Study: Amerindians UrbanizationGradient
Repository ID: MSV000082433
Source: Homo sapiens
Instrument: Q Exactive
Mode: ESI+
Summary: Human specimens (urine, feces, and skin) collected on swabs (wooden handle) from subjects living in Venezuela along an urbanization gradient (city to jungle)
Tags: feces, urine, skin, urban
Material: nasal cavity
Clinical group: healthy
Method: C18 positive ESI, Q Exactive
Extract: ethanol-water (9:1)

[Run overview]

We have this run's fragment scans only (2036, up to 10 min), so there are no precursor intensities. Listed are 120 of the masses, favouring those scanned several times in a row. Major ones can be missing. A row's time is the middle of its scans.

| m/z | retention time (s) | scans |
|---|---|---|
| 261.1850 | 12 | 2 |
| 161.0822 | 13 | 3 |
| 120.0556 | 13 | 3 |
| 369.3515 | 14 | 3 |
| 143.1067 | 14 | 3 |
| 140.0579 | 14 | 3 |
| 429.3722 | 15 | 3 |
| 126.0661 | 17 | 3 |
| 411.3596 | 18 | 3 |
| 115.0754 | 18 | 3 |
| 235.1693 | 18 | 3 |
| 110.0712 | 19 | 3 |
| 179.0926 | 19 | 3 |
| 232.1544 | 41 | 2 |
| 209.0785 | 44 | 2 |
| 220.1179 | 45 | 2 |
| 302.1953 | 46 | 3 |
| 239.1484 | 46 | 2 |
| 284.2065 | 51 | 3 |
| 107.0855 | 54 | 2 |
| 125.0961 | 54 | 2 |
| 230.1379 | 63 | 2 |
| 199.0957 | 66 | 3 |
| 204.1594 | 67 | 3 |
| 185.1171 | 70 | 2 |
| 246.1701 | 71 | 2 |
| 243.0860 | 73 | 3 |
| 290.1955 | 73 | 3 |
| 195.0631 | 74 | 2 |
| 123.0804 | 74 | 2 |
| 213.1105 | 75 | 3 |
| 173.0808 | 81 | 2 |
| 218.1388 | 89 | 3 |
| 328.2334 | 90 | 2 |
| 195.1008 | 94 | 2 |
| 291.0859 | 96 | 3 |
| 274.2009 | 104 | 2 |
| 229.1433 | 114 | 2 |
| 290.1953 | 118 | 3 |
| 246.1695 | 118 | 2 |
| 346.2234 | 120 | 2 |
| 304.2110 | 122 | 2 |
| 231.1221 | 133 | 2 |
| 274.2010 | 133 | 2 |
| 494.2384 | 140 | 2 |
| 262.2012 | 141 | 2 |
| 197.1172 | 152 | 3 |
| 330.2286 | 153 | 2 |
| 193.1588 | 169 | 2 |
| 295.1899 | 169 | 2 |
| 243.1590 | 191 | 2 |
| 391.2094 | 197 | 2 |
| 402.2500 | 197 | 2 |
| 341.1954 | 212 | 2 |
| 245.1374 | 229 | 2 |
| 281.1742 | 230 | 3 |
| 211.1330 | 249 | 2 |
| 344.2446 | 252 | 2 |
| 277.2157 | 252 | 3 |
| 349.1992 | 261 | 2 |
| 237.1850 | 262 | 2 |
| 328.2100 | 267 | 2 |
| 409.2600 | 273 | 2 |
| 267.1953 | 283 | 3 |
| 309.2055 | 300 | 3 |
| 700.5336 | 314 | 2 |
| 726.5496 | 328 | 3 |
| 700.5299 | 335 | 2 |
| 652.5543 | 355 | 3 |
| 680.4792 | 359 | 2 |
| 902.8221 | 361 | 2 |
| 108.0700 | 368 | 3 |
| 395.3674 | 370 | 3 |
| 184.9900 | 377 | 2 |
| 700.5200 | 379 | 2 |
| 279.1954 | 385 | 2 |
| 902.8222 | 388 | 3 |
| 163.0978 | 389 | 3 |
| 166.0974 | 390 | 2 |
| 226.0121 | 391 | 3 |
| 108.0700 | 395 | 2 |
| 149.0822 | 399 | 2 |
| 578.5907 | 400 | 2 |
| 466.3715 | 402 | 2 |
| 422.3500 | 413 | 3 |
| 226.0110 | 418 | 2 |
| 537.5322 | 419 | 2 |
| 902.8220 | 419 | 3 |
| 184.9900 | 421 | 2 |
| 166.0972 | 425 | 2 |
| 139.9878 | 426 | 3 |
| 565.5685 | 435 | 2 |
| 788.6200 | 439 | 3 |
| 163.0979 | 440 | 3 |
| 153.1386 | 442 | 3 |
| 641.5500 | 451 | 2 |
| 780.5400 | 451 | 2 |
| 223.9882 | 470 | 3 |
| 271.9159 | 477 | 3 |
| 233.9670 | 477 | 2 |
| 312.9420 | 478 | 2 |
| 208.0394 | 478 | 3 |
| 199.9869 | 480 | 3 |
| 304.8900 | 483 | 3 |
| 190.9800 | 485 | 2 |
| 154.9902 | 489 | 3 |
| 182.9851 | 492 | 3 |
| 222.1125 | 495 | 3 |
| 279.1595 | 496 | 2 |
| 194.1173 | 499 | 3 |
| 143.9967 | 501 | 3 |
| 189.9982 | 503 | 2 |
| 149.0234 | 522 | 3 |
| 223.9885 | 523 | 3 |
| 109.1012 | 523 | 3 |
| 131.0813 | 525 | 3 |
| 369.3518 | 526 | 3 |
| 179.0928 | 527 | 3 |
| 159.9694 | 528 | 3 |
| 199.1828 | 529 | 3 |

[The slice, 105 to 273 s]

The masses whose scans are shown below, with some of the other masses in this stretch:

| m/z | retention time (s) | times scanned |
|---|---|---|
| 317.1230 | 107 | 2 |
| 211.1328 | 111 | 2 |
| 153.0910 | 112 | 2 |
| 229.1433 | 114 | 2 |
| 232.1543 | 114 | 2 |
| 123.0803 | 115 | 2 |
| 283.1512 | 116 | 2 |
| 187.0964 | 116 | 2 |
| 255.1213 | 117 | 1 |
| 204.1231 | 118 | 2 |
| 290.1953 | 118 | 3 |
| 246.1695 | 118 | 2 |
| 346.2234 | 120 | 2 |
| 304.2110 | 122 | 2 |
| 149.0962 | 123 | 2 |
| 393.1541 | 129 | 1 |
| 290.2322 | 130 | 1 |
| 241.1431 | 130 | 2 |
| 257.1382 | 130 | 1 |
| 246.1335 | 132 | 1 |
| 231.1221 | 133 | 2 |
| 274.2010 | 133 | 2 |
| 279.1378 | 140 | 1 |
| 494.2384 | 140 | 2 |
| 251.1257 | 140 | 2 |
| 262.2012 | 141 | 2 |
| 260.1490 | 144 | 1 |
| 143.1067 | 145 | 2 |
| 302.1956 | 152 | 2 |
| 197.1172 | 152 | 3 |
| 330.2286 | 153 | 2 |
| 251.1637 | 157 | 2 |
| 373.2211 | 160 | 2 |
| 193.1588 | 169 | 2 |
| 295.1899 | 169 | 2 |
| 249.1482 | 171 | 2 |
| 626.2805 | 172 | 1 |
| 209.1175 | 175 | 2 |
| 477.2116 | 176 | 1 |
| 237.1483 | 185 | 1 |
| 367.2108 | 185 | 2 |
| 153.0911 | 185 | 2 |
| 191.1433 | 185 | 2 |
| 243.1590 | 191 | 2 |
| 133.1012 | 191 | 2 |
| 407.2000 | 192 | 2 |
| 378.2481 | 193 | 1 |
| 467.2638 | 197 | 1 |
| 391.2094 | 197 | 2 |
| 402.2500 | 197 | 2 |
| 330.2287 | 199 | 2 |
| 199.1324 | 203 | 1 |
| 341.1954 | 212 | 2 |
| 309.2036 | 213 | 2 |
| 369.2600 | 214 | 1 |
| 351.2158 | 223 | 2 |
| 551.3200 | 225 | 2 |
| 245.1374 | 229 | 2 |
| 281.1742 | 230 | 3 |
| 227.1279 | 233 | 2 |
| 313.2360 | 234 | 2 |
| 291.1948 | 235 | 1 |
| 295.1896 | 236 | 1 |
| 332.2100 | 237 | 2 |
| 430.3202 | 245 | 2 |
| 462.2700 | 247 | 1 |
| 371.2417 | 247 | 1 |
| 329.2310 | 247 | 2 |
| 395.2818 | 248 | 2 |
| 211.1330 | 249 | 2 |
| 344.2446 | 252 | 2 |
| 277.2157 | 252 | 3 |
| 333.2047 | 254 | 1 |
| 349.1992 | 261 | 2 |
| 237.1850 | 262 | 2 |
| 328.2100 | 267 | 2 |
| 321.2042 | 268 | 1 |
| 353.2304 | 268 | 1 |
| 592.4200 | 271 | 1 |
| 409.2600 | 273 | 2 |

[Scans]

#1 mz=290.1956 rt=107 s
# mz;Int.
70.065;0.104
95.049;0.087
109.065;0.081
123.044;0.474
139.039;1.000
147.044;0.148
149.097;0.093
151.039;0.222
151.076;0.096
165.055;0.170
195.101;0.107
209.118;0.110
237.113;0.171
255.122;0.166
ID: Likely formula C14H27NO5 ([M+H]+, ion C14H28NO5+). A better scan would help confirm this. (p = 0.72).
Annotated peaks:
  70.065: C4H8N+
  95.049: C6H7O+
  109.065: C7H9O+
  123.044: C7H7O2+
  139.039: C7H7O3+
  147.044: C9H7O2+
  149.097: C10H13O+
  151.039: C8H7O3+
  151.076: C9H11O2+
  195.101: C11H15O3+
  209.118: C12H17O3+

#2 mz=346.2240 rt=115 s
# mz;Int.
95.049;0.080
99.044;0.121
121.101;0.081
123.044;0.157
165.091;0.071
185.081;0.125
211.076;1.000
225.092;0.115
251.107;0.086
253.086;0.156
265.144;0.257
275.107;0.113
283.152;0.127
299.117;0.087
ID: Small ions: 99.044 C5H7O2+. No confident formula. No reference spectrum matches.

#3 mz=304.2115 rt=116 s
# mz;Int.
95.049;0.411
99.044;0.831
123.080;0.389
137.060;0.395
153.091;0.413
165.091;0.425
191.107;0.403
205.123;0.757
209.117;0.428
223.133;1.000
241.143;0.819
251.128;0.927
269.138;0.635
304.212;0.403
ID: Tentatively the lipid CAR 8:0;O (C15H29NO5, [M+H]+). A better scan would help confirm this. (p = 0.67).
Annotated peaks:
  95.049: C6H7O+
  99.044: C5H7O2+
  137.060: C8H9O2+
  153.091: C9H13O2+
  165.091: C10H13O2+
  191.107: C12H15O2+
  205.123: C13H17O2+
  209.117: C12H17O3+
  223.133: C13H19O3+
  241.143: C13H21O4+
  304.212: C15H30NO5+ (precursor)

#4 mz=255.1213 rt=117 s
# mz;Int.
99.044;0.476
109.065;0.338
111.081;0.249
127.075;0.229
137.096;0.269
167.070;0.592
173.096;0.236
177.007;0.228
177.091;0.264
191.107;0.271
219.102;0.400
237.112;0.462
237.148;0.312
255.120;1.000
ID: Neutral losses: H2O to 237.112, CH2O2 + H2O to 191.107. Small ions: 127.075 C7H11O2+, 111.081 C7H11O+, 109.065 C7H9O+, 99.044 C5H7O2+. No confident formula. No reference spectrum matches.

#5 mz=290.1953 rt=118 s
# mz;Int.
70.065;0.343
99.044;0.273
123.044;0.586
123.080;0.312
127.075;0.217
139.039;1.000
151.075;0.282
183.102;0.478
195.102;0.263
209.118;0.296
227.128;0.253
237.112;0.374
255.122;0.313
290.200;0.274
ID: Ion formula probably C14H28NO5+. A better scan would help confirm this. (p = 0.72).
Annotated peaks:
  70.065: C4H8N+
  99.044: C5H7O2+
  123.044: C7H7O2+
  127.075: C7H11O2+
  139.039: C7H7O3+
  151.075: C9H11O2+
  195.102: C11H15O3+
  209.118: C12H17O3+
  227.128: C12H19O4+
  290.200: C14H28NO5+ (precursor)

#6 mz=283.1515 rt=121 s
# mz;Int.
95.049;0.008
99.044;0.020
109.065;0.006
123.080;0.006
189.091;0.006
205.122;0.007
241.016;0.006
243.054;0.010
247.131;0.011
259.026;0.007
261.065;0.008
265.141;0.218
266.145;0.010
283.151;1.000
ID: Likely formula C13H24O5 ([M+Na]+, ion C13H24NaO5+). (p = 0.81).
Annotated peaks:
  99.044: C5H7O2+
  265.141: C13H22NaO4+ (H2O lost)
  283.151: C13H24NaO5+ (precursor)

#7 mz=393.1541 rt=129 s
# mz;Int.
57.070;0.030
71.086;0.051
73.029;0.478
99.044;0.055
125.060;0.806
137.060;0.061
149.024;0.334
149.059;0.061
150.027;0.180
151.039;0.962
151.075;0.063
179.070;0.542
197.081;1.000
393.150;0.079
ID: Composition C20H25O8+; not identified further. (p = 1.00).
Annotated peaks:
  71.086: C5H11+
  73.029: C3H5O2+
  99.044: C5H7O2+
  125.060: C7H9O2+
  137.060: C8H9O2+
  149.024: C8H5O3+
  149.059: C9H9O2+
  151.039: C8H7O3+
  151.075: C9H11O2+
  179.070: C10H11O3+
  197.081: C10H13O4+

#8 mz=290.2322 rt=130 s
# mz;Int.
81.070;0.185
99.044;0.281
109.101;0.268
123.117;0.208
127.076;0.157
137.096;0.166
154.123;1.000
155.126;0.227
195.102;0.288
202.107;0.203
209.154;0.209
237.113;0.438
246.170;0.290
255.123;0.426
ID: Ion formula probably C15H32NO4+. (p = 0.56).
Annotated peaks:
  81.070: C6H9+
  99.044: C5H7O2+
  109.101: C8H13+
  123.117: C9H15+
  127.076: C7H11O2+
  137.096: C9H13O+
  154.123: C9H16NO+
  209.154: C13H21O2+
  246.170: C12H24NO4+ (C3H8 lost)

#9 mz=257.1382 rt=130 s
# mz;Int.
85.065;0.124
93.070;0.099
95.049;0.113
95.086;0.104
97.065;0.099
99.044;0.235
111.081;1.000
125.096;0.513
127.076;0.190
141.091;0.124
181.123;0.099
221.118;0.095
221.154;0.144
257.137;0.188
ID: Ion formula probably C13H21O5+. A better scan would help confirm this. (p = 0.78).
Annotated peaks:
  85.065: C5H9O+
  93.070: C7H9+
  95.049: C6H7O+
  95.086: C7H11+
  97.065: C6H9O+
  99.044: C5H7O2+
  111.081: C7H11O+
  127.076: C7H11O2+
  141.091: C8H13O2+
  181.123: C11H17O2+ (C2H4O3 lost)
  221.118: C13H17O3+ (2 H2O lost)
  257.137: C13H21O5+ (precursor)

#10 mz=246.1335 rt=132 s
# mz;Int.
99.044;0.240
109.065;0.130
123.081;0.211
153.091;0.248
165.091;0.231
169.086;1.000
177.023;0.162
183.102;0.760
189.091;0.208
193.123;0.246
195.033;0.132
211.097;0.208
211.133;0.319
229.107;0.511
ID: Likely formula C11H16O5 ([M+NH4]+, ion C11H20NO5+). (p = 0.97).
Annotated peaks:
  99.044: C5H7O2+
  109.065: C7H9O+
  153.091: C9H13O2+ (C2H7NO3 lost)
  165.091: C10H13O2+
  169.086: C9H13O3+ (C2H7NO2 lost)
  183.102: C10H15O3+ (CH5NO2 lost)
  211.097: C11H15O4+ (H2O + NH3 lost)
  229.107: C11H17O5+ (NH3 lost)

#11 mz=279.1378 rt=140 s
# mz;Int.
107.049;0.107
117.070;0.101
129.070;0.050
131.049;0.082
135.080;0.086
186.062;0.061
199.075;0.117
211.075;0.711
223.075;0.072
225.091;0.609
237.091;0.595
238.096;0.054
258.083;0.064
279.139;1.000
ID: Composition C19H19O2+; not identified further. (p = 0.99).
Annotated peaks:
  107.049: C7H7O+
  117.070: C9H9+
  129.070: C10H9+
  131.049: C9H7O+
  135.080: C9H11O+
  199.075: C13H11O2+ (C6H8 lost)
  211.075: C14H11O2+ (C5H8 lost)
  223.075: C15H11O2+ (C4H8 lost)
  225.091: C15H13O2+ (C4H6 lost)
  237.091: C16H13O2+ (C3H6 lost)
  279.139: C19H19O2+ (precursor)

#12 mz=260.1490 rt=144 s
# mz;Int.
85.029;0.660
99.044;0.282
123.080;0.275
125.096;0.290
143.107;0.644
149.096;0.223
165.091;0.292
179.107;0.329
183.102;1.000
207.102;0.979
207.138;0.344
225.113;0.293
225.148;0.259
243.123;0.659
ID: Lipid: CAR 5:1;O (C12H21NO5, [M+H]+).
Annotated peaks:
  85.029: C4H5O2+
  99.044: C5H7O2+
  143.107: C8H15O2+
  149.096: C10H13O+
  165.091: C10H13O2+
  179.107: C11H15O2+
  183.102: C10H15O3+ (C2H7NO2 lost)
  207.102: C12H15O3+ (2 H2O + NH3 lost)
  225.113: C12H17O4+ (H2O + NH3 lost)
  243.123: C12H19O5+ (NH3 lost)

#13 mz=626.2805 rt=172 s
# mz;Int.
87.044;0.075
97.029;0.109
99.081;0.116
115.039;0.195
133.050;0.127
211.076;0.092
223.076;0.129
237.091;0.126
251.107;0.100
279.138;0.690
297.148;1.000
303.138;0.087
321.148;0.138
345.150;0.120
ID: Likely formula C30H40O13 ([M+NH4]+, ion C30H44NO13+). (p = 0.99).
Annotated peaks:
  87.044: C4H7O2+
  97.029: C5H5O2+
  99.081: C6H11O+
  115.039: C5H7O3+
  133.050: C5H9O4+
  211.076: C14H11O2+
  223.076: C15H11O2+
  237.091: C16H13O2+
  251.107: C17H15O2+
  279.138: C19H19O2+
  297.148: C19H21O3+
  303.138: C21H19O2+
  321.148: C21H21O3+

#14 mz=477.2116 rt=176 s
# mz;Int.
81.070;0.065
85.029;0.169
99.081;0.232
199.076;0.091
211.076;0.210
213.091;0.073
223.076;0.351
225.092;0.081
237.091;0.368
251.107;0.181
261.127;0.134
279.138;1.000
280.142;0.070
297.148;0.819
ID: Likely formula C25H32O9 ([M+H]+, ion C25H33O9+). (p = 1.00).
Annotated peaks:
  81.070: C6H9+
  85.029: C4H5O2+
  99.081: C6H11O+
  199.076: C13H11O2+
  211.076: C14H11O2+
  213.091: C14H13O2+
  223.076: C15H11O2+
  225.092: C15H13O2+
  237.091: C16H13O2+
  251.107: C17H15O2+
  261.127: C19H17O+
  279.138: C19H19O2+
  297.148: C19H21O3+

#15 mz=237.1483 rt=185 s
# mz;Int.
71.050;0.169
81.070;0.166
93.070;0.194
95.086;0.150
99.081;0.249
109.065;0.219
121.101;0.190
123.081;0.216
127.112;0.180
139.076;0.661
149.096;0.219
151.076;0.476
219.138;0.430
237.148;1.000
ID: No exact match. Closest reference: 1,7,7-Trimethyl-1,2,3,3a,5a,6,7,8-Octahydrocyclopenta[c]pentalene-4-Carboxylic Acid, CC1CCC2C(C(=O)O)=CC3CC(C)(C)CC132 ([M+H]+ 235.1693), shifted by +1.9793 (+O -CH2). 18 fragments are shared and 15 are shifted. That gives C14H20O3 ([M+H]+). Treat the relationship as a lead only.
Annotated peaks:
  71.050: C4H7O+
  81.070: C6H9+
  93.070: C7H9+
  95.086: C7H11+
  109.065: C7H9O+
  139.076: C8H11O2+ (C6H10O lost)
  149.096: C10H13O+ (C4H8O2 lost)
  151.076: C9H11O2+ (C5H10O lost)
  219.138: C14H19O2+ (H2O lost)
  237.148: C14H21O3+ (precursor)

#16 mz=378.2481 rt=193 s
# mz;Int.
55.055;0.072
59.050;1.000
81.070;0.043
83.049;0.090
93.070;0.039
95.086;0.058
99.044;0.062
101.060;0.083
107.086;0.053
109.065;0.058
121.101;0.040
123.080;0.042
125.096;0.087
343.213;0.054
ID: Likely formula C18H32O7 ([M+NH4]+, ion C18H36NO7+). (p = 0.99).
Annotated peaks:
  55.055: C4H7+
  59.050: C3H7O+
  81.070: C6H9+
  83.049: C5H7O+
  95.086: C7H11+
  99.044: C5H7O2+
  101.060: C5H9O2+
  107.086: C8H11+
  109.065: C7H9O+
  343.213: C18H31O6+ (H2O + NH3 lost)

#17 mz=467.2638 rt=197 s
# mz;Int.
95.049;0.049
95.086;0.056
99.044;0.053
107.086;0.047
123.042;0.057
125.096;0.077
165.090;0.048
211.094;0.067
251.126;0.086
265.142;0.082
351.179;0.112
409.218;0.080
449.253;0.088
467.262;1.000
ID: Likely formula C23H40O8 ([M+Na]+, ion C23H40NaO8+). (p = 0.93).
Annotated peaks:
  95.049: C6H7O+
  95.086: C7H11+
  99.044: C5H7O2+
  107.086: C8H11+
  123.042: C5H8NaO2+
  165.090: C10H13O2+
  211.094: C9H16NaO4+
  251.126: C12H20NaO4+
  265.142: C13H22NaO4+
  351.179: C17H28NaO6+
  409.218: C20H34NaO7+ (C3H6O lost)
  449.253: C23H38NaO7+ (H2O lost)
  467.262: C23H40NaO8+ (precursor)

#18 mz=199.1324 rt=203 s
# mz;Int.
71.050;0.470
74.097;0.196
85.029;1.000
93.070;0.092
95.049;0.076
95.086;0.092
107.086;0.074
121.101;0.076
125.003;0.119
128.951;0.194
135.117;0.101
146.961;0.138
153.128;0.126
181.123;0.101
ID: Likely formula C11H18O3 ([M+H]+, ion C11H19O3+). (p = 0.93).
Annotated peaks:
  71.050: C4H7O+
  85.029: C4H5O2+
  93.070: C7H9+
  95.049: C6H7O+
  95.086: C7H11+
  107.086: C8H11+ (C3H8O3 lost)
  135.117: C10H15+ (CH2O2 + H2O lost)
  153.128: C10H17O+ (CH2O2 lost)
  181.123: C11H17O2+ (H2O lost)

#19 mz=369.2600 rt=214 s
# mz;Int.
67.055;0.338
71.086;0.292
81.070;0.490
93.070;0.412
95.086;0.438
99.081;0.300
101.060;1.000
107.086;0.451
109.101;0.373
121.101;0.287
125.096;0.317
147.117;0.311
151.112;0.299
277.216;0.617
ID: Small ions: 147.117 C11H15+, 109.101 C8H13+, 107.086 C8H11+, 101.060 C5H9O2+, 99.081 C6H11O+, 95.086 C7H11+, 93.070 C7H9+, 81.070 C6H9+, 71.086 C5H11+, 67.055 C5H7+. No confident formula. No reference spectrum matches. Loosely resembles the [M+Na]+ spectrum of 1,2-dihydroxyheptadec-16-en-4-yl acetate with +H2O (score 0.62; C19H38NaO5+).

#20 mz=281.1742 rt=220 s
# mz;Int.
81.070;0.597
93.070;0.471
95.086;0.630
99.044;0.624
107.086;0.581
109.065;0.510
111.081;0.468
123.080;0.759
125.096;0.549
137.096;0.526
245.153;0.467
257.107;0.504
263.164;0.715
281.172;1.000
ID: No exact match. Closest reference: Jasmonic acid, CCC=CCC1C(=O)CCC1CC(=O)O ([M+H]+ 211.1329), shifted by +70.0419 (+C4H6O). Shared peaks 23, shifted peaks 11. Likely C16H24O4, observed as [M+H]+. Treat the relationship as a lead only.
Annotated peaks:
  81.070: C6H9+
  93.070: C7H9+
  95.086: C7H11+
  99.044: C5H7O2+
  107.086: C8H11+
  109.065: C7H9O+
  111.081: C7H11O+
  137.096: C9H13O+
  281.172: C16H25O4+ (precursor)

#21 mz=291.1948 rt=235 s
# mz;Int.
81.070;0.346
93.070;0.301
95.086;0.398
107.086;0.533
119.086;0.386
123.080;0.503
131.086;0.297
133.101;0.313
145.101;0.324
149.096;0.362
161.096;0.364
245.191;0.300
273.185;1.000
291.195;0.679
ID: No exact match. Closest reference: FA 18:2;O3 ([M+H-2H2O]+ 293.2111), shifted by -2.0157 (-H2). (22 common, 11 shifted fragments) That gives C18H27O3+. The scaffold is a hypothesis.
Annotated peaks:
  81.070: C6H9+
  93.070: C7H9+
  95.086: C7H11+
  107.086: C8H11+
  119.086: C9H11+
  131.086: C10H11+
  145.101: C11H13+
  149.096: C10H13O+
  161.096: C11H13O+
  245.191: C17H25O+ (CH2O2 lost)
  273.185: C18H25O2+ (H2O lost)
  291.195: C18H27O3+ (precursor)

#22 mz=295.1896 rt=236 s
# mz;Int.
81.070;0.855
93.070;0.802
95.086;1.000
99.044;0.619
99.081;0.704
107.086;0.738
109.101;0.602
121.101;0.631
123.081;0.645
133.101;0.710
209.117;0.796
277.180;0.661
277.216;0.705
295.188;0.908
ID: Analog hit: FA 18:3;O2 | [M+H-H2O]+ | delta +1.9793 | +O -CH2. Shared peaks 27, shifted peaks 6. That gives C17H27O4+. The formula is firmer than the structure.
Annotated peaks:
  81.070: C6H9+
  93.070: C7H9+
  95.086: C7H11+
  99.044: C5H7O2+
  99.081: C6H11O+
  107.086: C8H11+
  109.101: C8H13+
  277.180: C17H25O3+ (H2O lost)
  295.188: C17H27O4+ (precursor)

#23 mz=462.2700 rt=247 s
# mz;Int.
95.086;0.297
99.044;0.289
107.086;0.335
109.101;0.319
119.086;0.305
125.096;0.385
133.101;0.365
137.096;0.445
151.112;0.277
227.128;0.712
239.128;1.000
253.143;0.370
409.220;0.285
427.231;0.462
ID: Likely formula C22H36O9 ([M+NH4]+, ion C22H40NO9+). (p = 0.91).
Annotated peaks:
  95.086: C7H11+
  99.044: C5H7O2+
  107.086: C8H11+
  109.101: C8H13+
  119.086: C9H11+
  137.096: C9H13O+
  151.112: C10H15O+
  227.128: C12H19O4+
  239.128: C13H19O4+
  253.143: C14H21O4+
  409.220: C22H33O7+ (2 H2O + NH3 lost)
  427.231: C22H35O8+ (H2O + NH3 lost)

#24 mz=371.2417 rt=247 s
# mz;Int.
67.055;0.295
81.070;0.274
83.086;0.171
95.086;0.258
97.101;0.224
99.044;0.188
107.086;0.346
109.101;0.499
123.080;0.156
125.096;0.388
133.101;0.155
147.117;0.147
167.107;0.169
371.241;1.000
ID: Ion formula probably C20H35O6+. Another ion of the same compound would help confirm this. (p = 0.87).
Annotated peaks:
  67.055: C5H7+
  81.070: C6H9+
  83.086: C6H11+
  95.086: C7H11+
  97.101: C7H13+
  99.044: C5H7O2+
  107.086: C8H11+
  109.101: C8H13+
  147.117: C11H15+
  167.107: C10H15O2+
  371.241: C20H35O6+ (precursor)

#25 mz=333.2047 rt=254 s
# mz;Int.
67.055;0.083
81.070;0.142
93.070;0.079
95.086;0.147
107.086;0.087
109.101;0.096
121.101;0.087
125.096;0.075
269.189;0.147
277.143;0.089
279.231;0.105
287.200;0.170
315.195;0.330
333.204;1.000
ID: Composition C18H30NaO4+; not identified further. Another ion of the same compound would help confirm this. (p = 0.96).
Annotated peaks:
  67.055: C5H7+
  81.070: C6H9+
  93.070: C7H9+
  95.086: C7H11+
  107.086: C8H11+
  109.101: C8H13+
  269.189: C17H26NaO+ (CH2O2 + H2O lost)
  287.200: C17H28NaO2+ (CH2O2 lost)
  315.195: C18H28NaO3+ (H2O lost)
  333.204: C18H30NaO4+ (precursor)

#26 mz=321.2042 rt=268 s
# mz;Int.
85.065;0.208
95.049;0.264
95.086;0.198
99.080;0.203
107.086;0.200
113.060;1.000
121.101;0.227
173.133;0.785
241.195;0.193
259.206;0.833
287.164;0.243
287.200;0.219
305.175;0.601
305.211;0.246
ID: Likely formula C19H28O4 ([M+H]+, ion C19H29O4+). A better scan would help confirm this. (p = 0.74).
Annotated peaks:
  85.065: C5H9O+
  95.049: C6H7O+
  95.086: C7H11+
  99.080: C6H11O+
  107.086: C8H11+
  113.060: C6H9O2+
  173.133: C13H17+
  241.195: C18H25+ (CH4O4 lost)
  259.206: C18H27O+ (CH2O3 lost)
  287.164: C18H23O3+
  305.175: C18H25O4+ (CH4 lost)

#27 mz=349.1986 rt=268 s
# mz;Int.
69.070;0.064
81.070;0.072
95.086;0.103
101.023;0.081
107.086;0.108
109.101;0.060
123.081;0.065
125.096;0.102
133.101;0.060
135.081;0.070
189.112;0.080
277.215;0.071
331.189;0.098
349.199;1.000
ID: Ion formula probably C18H30NaO5+. (p = 0.59).
Annotated peaks:
  69.070: C5H9+
  81.070: C6H9+
  95.086: C7H11+
  101.023: C4H5O3+
  107.086: C8H11+
  109.101: C8H13+
  135.081: C9H11O+
  189.112: C9H17O4+
  331.189: C18H28NaO4+ (H2O lost)
  349.199: C18H30NaO5+ (precursor)

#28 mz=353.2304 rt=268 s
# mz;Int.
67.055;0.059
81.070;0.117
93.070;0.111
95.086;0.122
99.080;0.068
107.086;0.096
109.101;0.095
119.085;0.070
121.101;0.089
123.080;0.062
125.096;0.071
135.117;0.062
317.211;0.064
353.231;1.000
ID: Likely formula C20H32O5 ([M+H]+, ion C20H33O5+). A better scan would help confirm this. (p = 0.74).
Annotated peaks:
  67.055: C5H7+
  81.070: C6H9+
  93.070: C7H9+
  95.086: C7H11+
  99.080: C6H11O+
  107.086: C8H11+
  109.101: C8H13+
  119.085: C9H11+
  135.117: C10H15+
  317.211: C20H29O3+ (2 H2O lost)
  353.231: C20H33O5+ (precursor)

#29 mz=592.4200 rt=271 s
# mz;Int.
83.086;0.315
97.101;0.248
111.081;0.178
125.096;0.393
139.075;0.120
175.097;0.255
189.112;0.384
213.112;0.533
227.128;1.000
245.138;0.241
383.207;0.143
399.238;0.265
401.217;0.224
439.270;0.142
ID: Formula candidates: C34H58NO7+, score 0.76. Assuming C34H58NO7+: assigned ions: 439.270 C24H39O7+, 399.238 C21H35O7+, 383.207 C20H31O7+, 245.138 C12H21O5+, 227.128 C12H19O4+, 213.112 C11H17O4+, 189.112 C9H17O4+, 175.097 C8H15O4+, 139.075 C8H11O2+, 111.081 C7H11O+, 97.101 C7H13+, 83.086 C6H11+. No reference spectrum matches.

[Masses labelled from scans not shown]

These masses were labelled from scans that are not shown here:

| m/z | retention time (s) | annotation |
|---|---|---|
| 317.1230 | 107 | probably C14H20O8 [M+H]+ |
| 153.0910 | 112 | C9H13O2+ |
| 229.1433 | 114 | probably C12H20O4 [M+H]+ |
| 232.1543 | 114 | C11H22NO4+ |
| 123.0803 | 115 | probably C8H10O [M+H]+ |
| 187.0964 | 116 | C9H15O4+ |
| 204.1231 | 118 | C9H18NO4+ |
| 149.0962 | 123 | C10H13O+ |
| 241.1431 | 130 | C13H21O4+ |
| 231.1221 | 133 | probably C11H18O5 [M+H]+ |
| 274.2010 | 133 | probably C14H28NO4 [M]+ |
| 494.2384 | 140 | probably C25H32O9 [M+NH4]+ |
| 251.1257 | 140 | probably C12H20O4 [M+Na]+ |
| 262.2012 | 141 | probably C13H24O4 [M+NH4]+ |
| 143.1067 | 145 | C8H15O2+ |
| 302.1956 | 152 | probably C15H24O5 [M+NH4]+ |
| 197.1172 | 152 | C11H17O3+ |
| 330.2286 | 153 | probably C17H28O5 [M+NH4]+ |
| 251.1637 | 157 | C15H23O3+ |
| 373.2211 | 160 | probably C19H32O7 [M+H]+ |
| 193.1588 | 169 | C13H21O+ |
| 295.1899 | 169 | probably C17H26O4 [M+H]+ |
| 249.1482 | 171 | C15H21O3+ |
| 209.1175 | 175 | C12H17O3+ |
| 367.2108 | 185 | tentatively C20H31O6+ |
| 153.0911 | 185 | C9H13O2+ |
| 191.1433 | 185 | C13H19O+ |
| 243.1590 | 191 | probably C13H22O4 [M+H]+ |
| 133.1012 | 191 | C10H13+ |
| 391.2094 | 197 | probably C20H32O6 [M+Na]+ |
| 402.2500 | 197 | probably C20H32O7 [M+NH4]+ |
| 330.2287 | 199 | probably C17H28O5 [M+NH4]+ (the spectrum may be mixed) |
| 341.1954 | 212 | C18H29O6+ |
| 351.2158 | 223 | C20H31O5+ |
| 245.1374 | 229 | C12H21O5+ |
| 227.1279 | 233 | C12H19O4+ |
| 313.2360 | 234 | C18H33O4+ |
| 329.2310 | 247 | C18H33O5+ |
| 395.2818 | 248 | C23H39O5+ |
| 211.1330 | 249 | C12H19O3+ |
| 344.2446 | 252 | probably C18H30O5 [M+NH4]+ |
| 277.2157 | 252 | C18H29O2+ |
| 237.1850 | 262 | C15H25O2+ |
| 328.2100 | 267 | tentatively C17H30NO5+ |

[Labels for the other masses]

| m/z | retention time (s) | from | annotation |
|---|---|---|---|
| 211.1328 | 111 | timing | probably [M+H-H2O]+ of the molecule that gives 229.1433 (C12H20O4) |
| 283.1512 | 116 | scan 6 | probably C13H24O5 [M+Na]+ |
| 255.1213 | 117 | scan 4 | unlabelled |
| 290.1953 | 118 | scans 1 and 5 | probably C14H27NO5 [M+H]+ |
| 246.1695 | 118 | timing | probably [M+NH4]+ of the molecule that gives 229.1433 (C12H20O4) |
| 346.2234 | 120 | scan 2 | unlabelled |
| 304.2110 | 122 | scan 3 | tentatively CAR 8:0;O, C15H29NO5 [M+H]+ |
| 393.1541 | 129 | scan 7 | C20H25O8+ |
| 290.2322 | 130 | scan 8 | tentatively C15H32NO4+ |
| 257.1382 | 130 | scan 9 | tentatively C13H21O5+ |
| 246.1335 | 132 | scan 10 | probably C11H16O5 [M+NH4]+ |
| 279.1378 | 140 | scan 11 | C19H19O2+ |
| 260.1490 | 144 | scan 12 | CAR 5:1;O, C12H21NO5 [M+H]+ |
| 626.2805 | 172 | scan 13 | probably C30H40O13 [M+NH4]+ |
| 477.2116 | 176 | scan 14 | probably C25H32O9 [M+H]+ |
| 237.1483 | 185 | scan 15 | probably C14H20O3 [M+H]+ |
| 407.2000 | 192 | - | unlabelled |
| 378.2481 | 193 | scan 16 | probably C18H32O7 [M+NH4]+ |
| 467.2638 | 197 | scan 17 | probably C23H40O8 [M+Na]+ |
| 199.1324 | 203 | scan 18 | probably C11H18O3 [M+H]+ |
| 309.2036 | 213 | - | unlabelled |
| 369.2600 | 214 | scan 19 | unlabelled |
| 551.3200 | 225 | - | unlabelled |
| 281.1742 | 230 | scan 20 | probably C16H24O4 [M+H]+ |
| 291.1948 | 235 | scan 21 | C18H27O3+ |
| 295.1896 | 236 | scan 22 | C17H27O4+ |
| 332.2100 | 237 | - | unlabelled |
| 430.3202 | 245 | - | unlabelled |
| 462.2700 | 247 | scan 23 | probably C22H36O9 [M+NH4]+ |
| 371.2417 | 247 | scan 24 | tentatively C20H35O6+ |
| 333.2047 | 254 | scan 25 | probably C18H30NaO4+ |
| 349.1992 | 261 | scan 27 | tentatively C18H30NaO5+ |
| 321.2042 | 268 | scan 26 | probably C19H28O4 [M+H]+ |
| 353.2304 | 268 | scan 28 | probably C20H32O5 [M+H]+ |
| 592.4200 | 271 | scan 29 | unlabelled |
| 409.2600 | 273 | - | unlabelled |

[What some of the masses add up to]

- At 114 s, 3 masses probably come from one molecule, C12H20O4: 229.1433 [M+H]+, 246.1695 [M+NH4]+ and 211.1328 [M+H-H2O]+.